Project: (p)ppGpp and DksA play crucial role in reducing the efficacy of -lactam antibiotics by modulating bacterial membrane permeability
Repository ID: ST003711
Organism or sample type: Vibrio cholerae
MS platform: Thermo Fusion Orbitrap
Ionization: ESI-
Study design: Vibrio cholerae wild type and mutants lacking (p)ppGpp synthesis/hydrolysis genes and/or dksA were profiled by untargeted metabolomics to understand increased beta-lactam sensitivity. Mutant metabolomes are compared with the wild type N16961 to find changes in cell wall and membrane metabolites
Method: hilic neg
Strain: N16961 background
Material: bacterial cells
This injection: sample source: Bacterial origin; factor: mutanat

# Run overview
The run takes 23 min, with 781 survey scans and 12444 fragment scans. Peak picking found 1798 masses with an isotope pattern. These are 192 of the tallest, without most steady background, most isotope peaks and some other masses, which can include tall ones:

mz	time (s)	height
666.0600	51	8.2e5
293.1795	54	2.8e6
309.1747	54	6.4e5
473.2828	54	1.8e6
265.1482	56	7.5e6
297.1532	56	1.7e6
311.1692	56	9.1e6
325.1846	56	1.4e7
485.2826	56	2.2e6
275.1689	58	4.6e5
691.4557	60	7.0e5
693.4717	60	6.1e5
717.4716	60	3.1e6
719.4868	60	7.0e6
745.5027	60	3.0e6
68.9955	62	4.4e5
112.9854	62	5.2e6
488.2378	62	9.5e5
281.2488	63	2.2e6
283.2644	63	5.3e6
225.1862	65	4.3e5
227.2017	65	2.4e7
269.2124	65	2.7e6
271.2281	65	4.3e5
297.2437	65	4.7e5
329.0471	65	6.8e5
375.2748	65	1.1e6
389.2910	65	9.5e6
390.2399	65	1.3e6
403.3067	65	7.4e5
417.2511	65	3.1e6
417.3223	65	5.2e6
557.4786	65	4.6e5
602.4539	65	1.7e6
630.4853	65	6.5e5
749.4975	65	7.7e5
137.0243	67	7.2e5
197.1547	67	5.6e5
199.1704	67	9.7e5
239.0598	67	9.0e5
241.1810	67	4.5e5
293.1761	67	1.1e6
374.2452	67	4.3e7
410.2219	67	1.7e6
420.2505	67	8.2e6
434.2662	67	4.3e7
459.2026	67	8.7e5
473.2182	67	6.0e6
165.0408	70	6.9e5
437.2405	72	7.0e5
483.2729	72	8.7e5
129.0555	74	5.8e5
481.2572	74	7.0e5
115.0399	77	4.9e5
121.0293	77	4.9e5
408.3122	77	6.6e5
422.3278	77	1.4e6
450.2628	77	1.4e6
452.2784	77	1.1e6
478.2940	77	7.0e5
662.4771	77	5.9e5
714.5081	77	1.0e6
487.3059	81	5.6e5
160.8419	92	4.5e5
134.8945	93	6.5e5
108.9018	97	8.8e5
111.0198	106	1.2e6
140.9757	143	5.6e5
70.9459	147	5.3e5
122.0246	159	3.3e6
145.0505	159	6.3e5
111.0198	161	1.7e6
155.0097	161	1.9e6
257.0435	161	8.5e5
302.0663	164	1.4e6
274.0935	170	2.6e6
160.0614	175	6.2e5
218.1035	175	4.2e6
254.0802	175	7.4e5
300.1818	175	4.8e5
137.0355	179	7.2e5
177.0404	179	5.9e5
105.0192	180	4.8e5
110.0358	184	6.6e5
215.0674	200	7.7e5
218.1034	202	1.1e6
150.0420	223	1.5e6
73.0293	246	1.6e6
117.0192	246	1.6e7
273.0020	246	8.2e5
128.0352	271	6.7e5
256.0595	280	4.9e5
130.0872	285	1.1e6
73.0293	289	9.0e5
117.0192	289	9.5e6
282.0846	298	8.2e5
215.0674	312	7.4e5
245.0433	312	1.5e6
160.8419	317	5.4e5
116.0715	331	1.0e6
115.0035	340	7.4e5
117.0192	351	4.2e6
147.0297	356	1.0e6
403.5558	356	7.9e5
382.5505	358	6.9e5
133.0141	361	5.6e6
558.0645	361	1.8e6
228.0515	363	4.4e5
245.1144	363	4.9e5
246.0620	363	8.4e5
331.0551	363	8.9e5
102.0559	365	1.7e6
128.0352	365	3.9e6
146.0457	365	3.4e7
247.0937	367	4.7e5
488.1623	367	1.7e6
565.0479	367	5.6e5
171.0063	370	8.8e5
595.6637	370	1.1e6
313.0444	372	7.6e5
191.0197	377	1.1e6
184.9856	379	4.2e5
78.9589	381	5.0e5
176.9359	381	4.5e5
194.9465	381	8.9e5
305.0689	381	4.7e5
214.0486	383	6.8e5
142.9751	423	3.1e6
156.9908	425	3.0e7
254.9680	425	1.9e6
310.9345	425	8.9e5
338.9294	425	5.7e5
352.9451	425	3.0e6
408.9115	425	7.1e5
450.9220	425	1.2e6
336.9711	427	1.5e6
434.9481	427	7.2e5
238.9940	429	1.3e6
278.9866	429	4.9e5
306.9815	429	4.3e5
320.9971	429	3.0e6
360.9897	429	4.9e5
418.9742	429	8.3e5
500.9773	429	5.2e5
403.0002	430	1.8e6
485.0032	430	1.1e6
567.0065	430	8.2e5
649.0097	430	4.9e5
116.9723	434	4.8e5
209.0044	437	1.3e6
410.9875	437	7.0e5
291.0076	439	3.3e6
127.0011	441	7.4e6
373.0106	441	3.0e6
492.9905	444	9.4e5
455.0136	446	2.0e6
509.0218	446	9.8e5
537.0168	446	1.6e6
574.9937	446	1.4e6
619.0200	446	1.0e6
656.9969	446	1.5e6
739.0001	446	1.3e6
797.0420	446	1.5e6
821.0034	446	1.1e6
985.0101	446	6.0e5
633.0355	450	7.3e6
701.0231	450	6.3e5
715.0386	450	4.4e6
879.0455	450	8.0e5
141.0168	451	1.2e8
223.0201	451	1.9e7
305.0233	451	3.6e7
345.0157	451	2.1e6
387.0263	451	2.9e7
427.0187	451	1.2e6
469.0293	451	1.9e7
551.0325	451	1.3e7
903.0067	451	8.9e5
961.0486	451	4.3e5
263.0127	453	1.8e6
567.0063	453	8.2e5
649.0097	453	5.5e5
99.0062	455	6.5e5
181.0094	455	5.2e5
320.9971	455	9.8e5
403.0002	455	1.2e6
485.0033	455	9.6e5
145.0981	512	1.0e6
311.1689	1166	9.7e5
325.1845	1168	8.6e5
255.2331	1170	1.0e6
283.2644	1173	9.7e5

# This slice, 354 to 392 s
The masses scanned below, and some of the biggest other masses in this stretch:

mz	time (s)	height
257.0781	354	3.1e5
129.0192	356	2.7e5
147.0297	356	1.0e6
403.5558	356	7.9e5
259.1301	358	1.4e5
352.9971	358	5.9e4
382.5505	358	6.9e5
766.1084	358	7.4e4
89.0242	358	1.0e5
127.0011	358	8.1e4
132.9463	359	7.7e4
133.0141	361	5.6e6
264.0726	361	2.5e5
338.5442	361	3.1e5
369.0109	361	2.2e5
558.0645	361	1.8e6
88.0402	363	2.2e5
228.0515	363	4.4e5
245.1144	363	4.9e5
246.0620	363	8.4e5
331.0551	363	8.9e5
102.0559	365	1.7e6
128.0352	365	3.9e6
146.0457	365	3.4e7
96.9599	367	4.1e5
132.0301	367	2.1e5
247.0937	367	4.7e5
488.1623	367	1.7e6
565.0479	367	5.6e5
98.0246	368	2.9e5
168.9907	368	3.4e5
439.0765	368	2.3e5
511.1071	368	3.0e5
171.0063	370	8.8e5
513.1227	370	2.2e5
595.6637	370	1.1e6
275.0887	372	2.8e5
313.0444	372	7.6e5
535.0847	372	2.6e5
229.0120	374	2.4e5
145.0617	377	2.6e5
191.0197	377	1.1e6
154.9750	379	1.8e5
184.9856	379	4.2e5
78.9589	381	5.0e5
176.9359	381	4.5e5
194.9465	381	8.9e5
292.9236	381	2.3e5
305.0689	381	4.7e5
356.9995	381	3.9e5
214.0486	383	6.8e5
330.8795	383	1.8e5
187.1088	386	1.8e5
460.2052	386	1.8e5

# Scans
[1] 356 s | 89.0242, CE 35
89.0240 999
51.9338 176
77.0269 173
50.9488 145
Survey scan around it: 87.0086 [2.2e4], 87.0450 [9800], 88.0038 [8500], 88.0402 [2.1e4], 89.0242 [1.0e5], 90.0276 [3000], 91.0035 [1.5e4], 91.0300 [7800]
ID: The ion is C3H5O3-. May be an in-source fragment.

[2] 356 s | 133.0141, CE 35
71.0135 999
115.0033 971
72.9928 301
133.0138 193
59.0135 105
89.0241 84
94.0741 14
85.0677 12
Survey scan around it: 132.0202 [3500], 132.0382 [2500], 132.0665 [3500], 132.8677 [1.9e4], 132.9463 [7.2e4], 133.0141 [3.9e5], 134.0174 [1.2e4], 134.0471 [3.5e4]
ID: The ion is C4H5O5-. (p = 1.00).
Assigned peaks:
- 59.0135: C2H3O2- loss of C2H2O3
- 71.0135: C3H3O2- loss of CH2O3
- 72.9928: C2HO3- loss of C2H4O2
- 89.0241: C3H5O3- loss of CO2
- 115.0033: C4H3O4- loss of H2O
- 133.0138: precursor

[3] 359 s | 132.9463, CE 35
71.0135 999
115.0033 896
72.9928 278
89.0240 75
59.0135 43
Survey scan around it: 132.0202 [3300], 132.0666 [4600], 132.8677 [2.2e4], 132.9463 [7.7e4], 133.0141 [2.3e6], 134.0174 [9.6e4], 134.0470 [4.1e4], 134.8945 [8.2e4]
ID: No annotation. The spectrum may be mixed.

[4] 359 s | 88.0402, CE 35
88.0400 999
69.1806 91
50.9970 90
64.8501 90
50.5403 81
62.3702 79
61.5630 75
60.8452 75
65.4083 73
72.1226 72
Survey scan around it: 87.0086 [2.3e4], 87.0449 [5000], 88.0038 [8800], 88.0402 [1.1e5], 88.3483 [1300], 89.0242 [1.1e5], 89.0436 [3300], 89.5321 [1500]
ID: Ion formula probably C3H6NO2-. May be an in-source fragment.

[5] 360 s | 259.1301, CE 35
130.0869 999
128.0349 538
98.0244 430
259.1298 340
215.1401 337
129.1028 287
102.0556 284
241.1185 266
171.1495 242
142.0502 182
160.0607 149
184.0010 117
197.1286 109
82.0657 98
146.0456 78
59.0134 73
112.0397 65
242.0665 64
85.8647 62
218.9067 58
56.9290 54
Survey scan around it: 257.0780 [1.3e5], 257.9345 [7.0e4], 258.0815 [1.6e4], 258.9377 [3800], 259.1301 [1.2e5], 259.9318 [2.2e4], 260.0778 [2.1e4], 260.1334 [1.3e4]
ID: [M-H]- of C11H20N2O5; a weak lead is Leu-Glu, CC(C)CC(N)C(=O)NC(CCC(=O)O)C(=O)O or something close to it. (p = 0.67). Class: Carboxylic acids and derivatives.
Assigned peaks:
- 59.0134: C2H3O2-
- 82.0657: C5H8N-
- 98.0244: C4H4NO2-
- 102.0556: C4H8NO2-
- 112.0397: C5H6NO2-
- 128.0349: C5H6NO3-
- 129.1028: C6H13N2O-
- 130.0869: C6H12NO2-
- 142.0502: C6H8NO3-
- 146.0456: C5H8NO4-
- 160.0607: C6H10NO4- loss of C5H9NO
- 171.1495: C9H19N2O- loss of C2O4
- 197.1286: C10H17N2O2- loss of CH2O3
- 215.1401: C10H19N2O3- loss of CO2
- 241.1185: C11H17N2O4- loss of H2O
- 259.1298: precursor
Possible structures for C11H20N2O5 [M-H]- (probability):
- Leu-Glu, CC(C)CC(N)C(=O)NC(CCC(=O)O)C(=O)O: 0.10
- Isoleucylglutamate, CCC(C)C(N)C(=O)NC(CCC(=O)O)C(=O)O: 0.07
- something else: 0.83

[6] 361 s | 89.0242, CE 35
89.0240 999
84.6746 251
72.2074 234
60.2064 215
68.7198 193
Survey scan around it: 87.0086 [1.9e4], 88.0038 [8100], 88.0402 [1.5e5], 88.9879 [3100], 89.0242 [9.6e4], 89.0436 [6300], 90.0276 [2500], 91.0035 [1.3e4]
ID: The ion is C3H5O3-. May be an in-source fragment.

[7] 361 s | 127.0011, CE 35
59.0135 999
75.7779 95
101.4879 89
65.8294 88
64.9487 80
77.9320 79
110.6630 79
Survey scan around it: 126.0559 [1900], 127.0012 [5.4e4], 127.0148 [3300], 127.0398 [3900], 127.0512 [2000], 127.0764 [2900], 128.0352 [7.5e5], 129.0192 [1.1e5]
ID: Ion C3H4NaO4-, likely [M+Na-2H]- of C3H6O4; structure open. Another ion of the same compound would help confirm this. (p = 0.79).
Assigned peaks:
- 59.0135: C2H3O2- loss of CHNaO2

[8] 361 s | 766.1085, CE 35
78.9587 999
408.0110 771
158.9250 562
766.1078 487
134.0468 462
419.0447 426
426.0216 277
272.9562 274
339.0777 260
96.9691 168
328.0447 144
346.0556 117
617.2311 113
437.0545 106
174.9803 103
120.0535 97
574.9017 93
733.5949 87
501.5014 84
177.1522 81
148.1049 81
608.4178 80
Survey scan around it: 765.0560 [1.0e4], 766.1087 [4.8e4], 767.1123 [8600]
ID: The ion is C21H35N7O16P3S-. (p = 1.00). Class: Purine nucleotides.
Assigned peaks:
- 78.9587: O3P-
- 96.9691: H2O4P-
- 134.0468: C5H4N5-
- 766.1078: precursor

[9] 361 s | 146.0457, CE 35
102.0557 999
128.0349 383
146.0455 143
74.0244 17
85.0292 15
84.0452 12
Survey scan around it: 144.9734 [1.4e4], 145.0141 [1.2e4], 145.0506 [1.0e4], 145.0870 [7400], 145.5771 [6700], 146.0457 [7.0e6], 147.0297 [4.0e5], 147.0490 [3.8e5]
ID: The ion is C5H8NO4-. (p = 1.00). Class: Carboxylic acids and derivatives.
Assigned peaks:
- 102.0557: C4H8NO2- loss of CO2
- 128.0349: C5H6NO3- loss of H2O
- 146.0455: precursor

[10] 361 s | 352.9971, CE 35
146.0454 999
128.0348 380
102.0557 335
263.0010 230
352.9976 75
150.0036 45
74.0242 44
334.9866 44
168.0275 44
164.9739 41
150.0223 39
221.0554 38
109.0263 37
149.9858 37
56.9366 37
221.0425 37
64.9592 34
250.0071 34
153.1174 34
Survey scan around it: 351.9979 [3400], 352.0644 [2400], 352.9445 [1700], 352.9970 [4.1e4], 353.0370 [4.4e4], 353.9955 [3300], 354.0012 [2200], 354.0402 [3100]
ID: Not annotated. The spectrum may be mixed.

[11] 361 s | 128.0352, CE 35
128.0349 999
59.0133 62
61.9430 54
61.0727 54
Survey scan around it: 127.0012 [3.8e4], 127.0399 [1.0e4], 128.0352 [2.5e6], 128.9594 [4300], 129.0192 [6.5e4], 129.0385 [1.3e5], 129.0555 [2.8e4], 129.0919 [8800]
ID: Elutes with scan 9, whose fragments include this mass, so it may be a piece broken off in the ion source. From this scan alone: The ion is C5H6NO3-. May be an in-source fragment.

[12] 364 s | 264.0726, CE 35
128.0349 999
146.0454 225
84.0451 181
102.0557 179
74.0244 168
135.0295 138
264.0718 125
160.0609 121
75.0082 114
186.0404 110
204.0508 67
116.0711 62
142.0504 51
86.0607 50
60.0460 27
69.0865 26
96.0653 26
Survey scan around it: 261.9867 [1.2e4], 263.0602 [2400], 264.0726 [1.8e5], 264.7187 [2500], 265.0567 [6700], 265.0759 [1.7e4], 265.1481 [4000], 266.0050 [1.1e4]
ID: The ion is C9H14NO8-. (p = 1.00). Class: Carboxylic acids and derivatives.
Assigned peaks:
- 74.0244: C2H4NO2-
- 75.0082: C2H3O3-
- 84.0451: C4H6NO-
- 86.0607: C4H8NO-
- 102.0557: C4H8NO2-
- 116.0711: C5H10NO2-
- 128.0349: C5H6NO3-
- 135.0295: C4H7O5-
- 142.0504: C6H8NO3-
- 146.0454: C5H8NO4-
- 160.0609: C6H10NO4-
- 186.0404: C7H8NO5- loss of C2H6O3
- 204.0508: C7H10NO6- loss of C2H4O2
- 264.0718: precursor

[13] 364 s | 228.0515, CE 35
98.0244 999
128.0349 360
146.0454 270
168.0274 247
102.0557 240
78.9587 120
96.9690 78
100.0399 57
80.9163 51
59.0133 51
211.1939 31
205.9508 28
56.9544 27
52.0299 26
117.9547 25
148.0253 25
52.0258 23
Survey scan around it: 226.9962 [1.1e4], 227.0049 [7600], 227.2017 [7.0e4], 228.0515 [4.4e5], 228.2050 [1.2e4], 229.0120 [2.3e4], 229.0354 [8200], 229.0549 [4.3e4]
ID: The ion is C9H10NO6-. (p = 0.94).
Assigned peaks:
- 59.0133: C2H3O2-
- 98.0244: C4H4NO2-
- 100.0399: C4H6NO2-
- 128.0349: C5H6NO3-
- 146.0454: C5H8NO4- loss of C4H2O2

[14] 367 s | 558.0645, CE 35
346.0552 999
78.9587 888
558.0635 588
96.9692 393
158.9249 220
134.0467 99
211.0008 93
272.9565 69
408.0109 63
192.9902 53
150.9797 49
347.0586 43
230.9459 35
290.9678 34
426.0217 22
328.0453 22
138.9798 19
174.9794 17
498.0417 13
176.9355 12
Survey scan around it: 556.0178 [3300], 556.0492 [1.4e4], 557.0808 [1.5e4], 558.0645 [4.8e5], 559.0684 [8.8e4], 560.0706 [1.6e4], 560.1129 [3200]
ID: Putatively Adenosine 5'-diphosphoribose (C15H23N5O14P2, [M-H]-): Nc1ncnc2c1ncn2C1OC(COP(=O)(O)OP(=O)(O)OCC2OC(O)C(O)C2O)C(O)C1O Alternative with the same formula: Nc1ncnc2c1ncn2C1OC(COP(=O)(O)OP(=O)(O)OCC(O)C(O)C(O)C=O)C(O)C1O.
Assigned peaks:
- 78.9587: O3P-
- 96.9692: H2O4P-
- 134.0467: C5H4N5-
- 138.9798: C2H4O5P-
- 150.9797: C3H4O5P-
- 174.9794: C5H4O5P-
- 192.9902: C5H6O6P-
- 211.0008: C5H8O7P-
- 230.9459: C3H5O8P2-
- 290.9678: C6H5N4O6P2-
- 328.0453: C8H16N3O7P2-
- 408.0109: C10H12N5O9P2-
- 558.0635: precursor

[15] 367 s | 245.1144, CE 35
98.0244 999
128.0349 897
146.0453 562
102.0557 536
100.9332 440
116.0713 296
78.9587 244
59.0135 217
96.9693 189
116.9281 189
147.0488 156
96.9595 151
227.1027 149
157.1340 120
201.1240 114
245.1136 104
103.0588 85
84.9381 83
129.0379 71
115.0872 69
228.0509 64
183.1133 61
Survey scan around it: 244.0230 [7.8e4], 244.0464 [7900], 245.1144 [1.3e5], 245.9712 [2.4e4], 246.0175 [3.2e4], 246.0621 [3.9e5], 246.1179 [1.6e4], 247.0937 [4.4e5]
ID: The ion is C10H17N2O5-. (p = 1.00). Class: Carboxylic acids and derivatives.
Assigned peaks:
- 59.0135: C2H3O2-
- 98.0244: C4H4NO2-
- 102.0557: C4H8NO2-
- 115.0872: C5H11N2O-
- 116.0713: C5H10NO2-
- 128.0349: C5H6NO3-
- 146.0453: C5H8NO4- loss of C5H9NO
- 157.1340: C8H17N2O- loss of C2O4
- 183.1133: C9H15N2O2- loss of CH2O3
- 201.1240: C9H17N2O3- loss of CO2
- 227.1027: C10H15N2O4- loss of H2O
- 245.1136: precursor

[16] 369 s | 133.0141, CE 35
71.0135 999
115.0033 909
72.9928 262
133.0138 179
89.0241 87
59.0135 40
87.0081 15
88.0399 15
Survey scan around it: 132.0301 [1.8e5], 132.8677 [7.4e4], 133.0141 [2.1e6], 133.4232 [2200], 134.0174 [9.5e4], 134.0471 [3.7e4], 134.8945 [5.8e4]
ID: The ion is C4H5O5-. (p = 1.00). Class: Hydroxy acids and derivatives.
Assigned peaks:
- 71.0135: C3H3O2- loss of CH2O3
- 72.9928: C2HO3- loss of C2H4O2
- 89.0241: C3H5O3- loss of CO2
- 115.0033: C4H3O4- loss of H2O
- 133.0138: precursor

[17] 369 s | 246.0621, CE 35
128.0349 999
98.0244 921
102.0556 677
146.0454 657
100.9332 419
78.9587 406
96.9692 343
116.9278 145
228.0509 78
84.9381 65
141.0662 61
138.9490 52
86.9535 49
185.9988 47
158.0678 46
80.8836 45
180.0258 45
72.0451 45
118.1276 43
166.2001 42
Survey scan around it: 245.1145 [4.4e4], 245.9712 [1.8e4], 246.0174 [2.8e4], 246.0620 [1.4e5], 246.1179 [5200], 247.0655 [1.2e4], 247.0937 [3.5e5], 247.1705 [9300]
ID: Tentatively N(2)-Succinylglutamate, O=C(O)CCC(=O)NC(CCC(=O)O)C(=O)O (C9H13NO7, [M-H]-). (p = 0.57). Class: Carboxylic acids and derivatives.
Assigned peaks:
- 72.0451: C3H6NO-
- 98.0244: C4H4NO2-
- 102.0556: C4H8NO2-
- 128.0349: C5H6NO3-
- 146.0454: C5H8NO4-
- 228.0509: C9H10NO6- loss of H2O
Possible structures for C9H13NO7 [M-H]- (probability):
- N(2)-Succinylglutamate, O=C(O)CCC(=O)NC(CCC(=O)O)C(=O)O: 0.57
- something else: 0.43

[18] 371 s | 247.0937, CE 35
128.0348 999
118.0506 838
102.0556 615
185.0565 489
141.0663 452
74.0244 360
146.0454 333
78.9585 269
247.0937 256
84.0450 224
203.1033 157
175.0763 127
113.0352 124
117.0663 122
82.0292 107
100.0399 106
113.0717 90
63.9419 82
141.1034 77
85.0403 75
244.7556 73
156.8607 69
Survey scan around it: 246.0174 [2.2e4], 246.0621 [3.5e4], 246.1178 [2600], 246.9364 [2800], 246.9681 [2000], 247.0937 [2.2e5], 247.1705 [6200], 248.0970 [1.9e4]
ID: Ion C9H15N2O6-, likely [M-H]- of C9H16N2O6; structure open. (p = 0.97). Class: Carboxylic acids and derivatives.
Assigned peaks:
- 74.0244: C2H4NO2-
- 82.0292: C4H4NO-
- 84.0450: C4H6NO-
- 85.0403: C3H5N2O-
- 100.0399: C4H6NO2-
- 102.0556: C4H8NO2-
- 113.0352: C4H5N2O2-
- 113.0717: C5H9N2O-
- 117.0663: C4H9N2O2-
- 118.0506: C4H8NO3-
- 128.0348: C5H6NO3-
- 141.0663: C6H9N2O2-
- 141.1034: C7H13N2O-
- 146.0454: C5H8NO4-
- 185.0565: C7H9N2O4- loss of C2H6O2
- 203.1033: C8H15N2O4- loss of CO2
- 247.0937: precursor
Possible structures for C9H16N2O6 [M-H]- (probability):
- Thr-Glu, CC(O)C(N)C(=O)NC(CCC(=O)O)C(=O)O: 0.18
- Glu-Thr, CC(O)C(NC(=O)C(N)CCC(=O)O)C(=O)O: 0.12
- something else: 0.70

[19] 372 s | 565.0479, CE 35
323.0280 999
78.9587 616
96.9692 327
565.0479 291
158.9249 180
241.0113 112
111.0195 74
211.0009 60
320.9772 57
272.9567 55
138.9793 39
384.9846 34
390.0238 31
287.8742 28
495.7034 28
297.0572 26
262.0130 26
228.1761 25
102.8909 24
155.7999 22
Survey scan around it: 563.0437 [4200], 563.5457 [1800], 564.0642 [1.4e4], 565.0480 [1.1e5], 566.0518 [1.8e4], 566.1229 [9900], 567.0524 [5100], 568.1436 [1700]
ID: Neutral formula C15H24N2O17P2 ([M-H]-); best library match Uridine diphosphate glucose, SMILES C1(O)C(O)C(COP(=O)(O)OP(=O)(O)OC2OC(CO)C(O)C(O)C2O)OC1n1ccc(O)nc1=O. Regioisomers cannot be ruled out by MS2.
Assigned peaks:
- 78.9587: O3P-
- 96.9692: H2O4P-
- 111.0195: C4H3N2O2-
- 138.9793: C2H4O5P-
- 211.0009: C5H8O7P-
- 241.0113: C6H10O8P-
- 320.9772: C6H11O11P2-
- 565.0479: precursor

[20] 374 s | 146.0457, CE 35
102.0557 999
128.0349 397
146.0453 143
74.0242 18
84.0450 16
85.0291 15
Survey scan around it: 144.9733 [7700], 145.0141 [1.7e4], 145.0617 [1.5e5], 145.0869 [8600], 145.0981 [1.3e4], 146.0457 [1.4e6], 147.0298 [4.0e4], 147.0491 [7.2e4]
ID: The ion is C5H8NO4-. (p = 1.00).
Assigned peaks:
- 102.0557: C4H8NO2- loss of CO2
- 128.0349: C5H6NO3- loss of H2O
- 146.0453: precursor

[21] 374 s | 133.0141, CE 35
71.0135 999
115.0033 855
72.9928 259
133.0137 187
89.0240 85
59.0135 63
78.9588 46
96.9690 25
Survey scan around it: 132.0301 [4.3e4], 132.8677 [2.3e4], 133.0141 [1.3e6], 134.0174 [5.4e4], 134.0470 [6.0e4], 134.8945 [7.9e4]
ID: The ion is C4H5O5-. (p = 1.00).
Assigned peaks:
- 59.0135: C2H3O2- loss of C2H2O3
- 71.0135: C3H3O2- loss of CH2O3
- 72.9928: C2HO3- loss of C2H4O2
- 89.0240: C3H5O3- loss of CO2
- 115.0033: C4H3O4- loss of H2O
- 133.0137: precursor

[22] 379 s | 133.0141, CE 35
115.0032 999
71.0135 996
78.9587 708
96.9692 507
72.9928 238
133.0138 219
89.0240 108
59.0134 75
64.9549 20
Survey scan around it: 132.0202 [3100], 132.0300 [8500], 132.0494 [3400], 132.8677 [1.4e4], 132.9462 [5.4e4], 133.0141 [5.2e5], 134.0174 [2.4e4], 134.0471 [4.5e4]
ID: The ion is C4H5O5-. (p = 1.00).
Assigned peaks:
- 59.0134: C2H3O2- loss of C2H2O3
- 71.0135: C3H3O2- loss of CH2O3
- 72.9928: C2HO3- loss of C2H4O2
- 89.0240: C3H5O3- loss of CO2
- 115.0032: C4H3O4- loss of H2O
- 133.0138: precursor

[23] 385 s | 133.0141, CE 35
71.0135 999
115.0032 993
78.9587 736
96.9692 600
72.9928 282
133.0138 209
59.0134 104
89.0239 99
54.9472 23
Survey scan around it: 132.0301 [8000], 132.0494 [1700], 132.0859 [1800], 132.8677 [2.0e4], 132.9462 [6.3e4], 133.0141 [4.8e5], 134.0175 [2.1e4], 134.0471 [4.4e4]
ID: The ion is C4H5O5-. (p = 1.00).
Assigned peaks:
- 59.0134: C2H3O2- loss of C2H2O3
- 71.0135: C3H3O2- loss of CH2O3
- 72.9928: C2HO3- loss of C2H4O2
- 89.0239: C3H5O3- loss of CO2
- 115.0032: C4H3O4- loss of H2O
- 133.0138: precursor

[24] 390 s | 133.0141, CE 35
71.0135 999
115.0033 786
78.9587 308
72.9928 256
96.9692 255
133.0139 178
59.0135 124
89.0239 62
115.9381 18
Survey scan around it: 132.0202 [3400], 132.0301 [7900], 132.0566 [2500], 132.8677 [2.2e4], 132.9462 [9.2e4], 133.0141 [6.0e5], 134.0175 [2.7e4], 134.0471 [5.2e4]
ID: [M-H]-, C4H6O5, C(=O)(O)C(O)CC(=O)O, Malic acid [level 2].
Assigned peaks:
- 59.0135: C2H3O2- acetate or sugar cross-ring ion
- 71.0135: C3H3O2- loss of CH2O3
- 72.9928: C2HO3- loss of C2H4O2
- 89.0239: C3H5O3- loss of CO2
- 115.0033: C4H3O4- loss of H2O
- 133.0139: precursor

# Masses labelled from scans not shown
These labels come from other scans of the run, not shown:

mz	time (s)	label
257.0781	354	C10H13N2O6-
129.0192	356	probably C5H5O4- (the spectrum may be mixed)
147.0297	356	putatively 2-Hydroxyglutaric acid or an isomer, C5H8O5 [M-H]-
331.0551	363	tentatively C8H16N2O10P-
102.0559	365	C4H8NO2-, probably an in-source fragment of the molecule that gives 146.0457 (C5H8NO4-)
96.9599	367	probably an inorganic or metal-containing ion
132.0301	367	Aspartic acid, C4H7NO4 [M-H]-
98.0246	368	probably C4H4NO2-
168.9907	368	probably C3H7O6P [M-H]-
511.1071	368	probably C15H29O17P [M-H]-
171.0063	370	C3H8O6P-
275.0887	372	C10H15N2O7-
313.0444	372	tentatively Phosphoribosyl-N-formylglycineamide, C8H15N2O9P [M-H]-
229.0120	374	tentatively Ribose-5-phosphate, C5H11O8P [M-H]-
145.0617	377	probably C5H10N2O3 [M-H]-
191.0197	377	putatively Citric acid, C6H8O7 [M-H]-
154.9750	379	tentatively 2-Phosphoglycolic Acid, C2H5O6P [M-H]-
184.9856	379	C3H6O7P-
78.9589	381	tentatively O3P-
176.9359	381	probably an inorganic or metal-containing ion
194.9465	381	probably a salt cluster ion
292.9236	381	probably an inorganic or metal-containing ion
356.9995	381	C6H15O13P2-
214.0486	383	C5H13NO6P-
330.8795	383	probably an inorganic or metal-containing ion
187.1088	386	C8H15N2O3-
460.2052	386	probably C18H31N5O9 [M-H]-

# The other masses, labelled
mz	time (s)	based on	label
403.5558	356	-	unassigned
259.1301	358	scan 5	tentatively Leu-Glu or an isomer, C11H20N2O5 [M-H]-
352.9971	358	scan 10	unassigned
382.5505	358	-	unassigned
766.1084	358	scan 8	C21H35N7O16P3S-
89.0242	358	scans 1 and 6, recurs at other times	probably C3H5O3- (perhaps background, or a peak's tail)
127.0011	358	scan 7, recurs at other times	probably C3H6O4 [M+Na-2H]- (perhaps background, or a peak's tail)
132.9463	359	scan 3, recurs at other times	unassigned (perhaps background, or a peak's tail)
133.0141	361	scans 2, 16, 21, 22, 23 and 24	putatively Malic acid, C4H6O5 [M-H]-
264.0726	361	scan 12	C9H14NO8-
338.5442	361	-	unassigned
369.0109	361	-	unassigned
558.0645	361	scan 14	putatively Adenosine 5'-diphosphoribose or an isomer, C15H23N5O14P2 [M-H]-
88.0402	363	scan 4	tentatively C3H6NO2-
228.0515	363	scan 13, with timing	probably [M-H-H2O]- of the molecule that gives 246.0620 (tentatively N(2)-Succinylglutamate)
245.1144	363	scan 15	C10H17N2O5-
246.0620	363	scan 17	tentatively N(2)-Succinylglutamate, C9H13NO7 [M-H]-
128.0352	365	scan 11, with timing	C5H6NO3-, probably an in-source fragment of the molecule that gives 146.0457 (C5H8NO4-)
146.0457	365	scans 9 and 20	C5H8NO4-
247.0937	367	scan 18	probably C9H16N2O6 [M-H]-
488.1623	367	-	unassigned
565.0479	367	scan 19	putatively Uridine diphosphate glucose or an isomer, C15H24N2O17P2 [M-H]-
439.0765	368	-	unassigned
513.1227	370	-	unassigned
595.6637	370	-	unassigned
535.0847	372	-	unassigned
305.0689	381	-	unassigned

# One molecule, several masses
- At 363 s, 2 masses probably come from one molecule, tentatively N(2)-Succinylglutamate (C9H13NO7): 246.0620 [M-H]- and 228.0515 [M-H-H2O]-.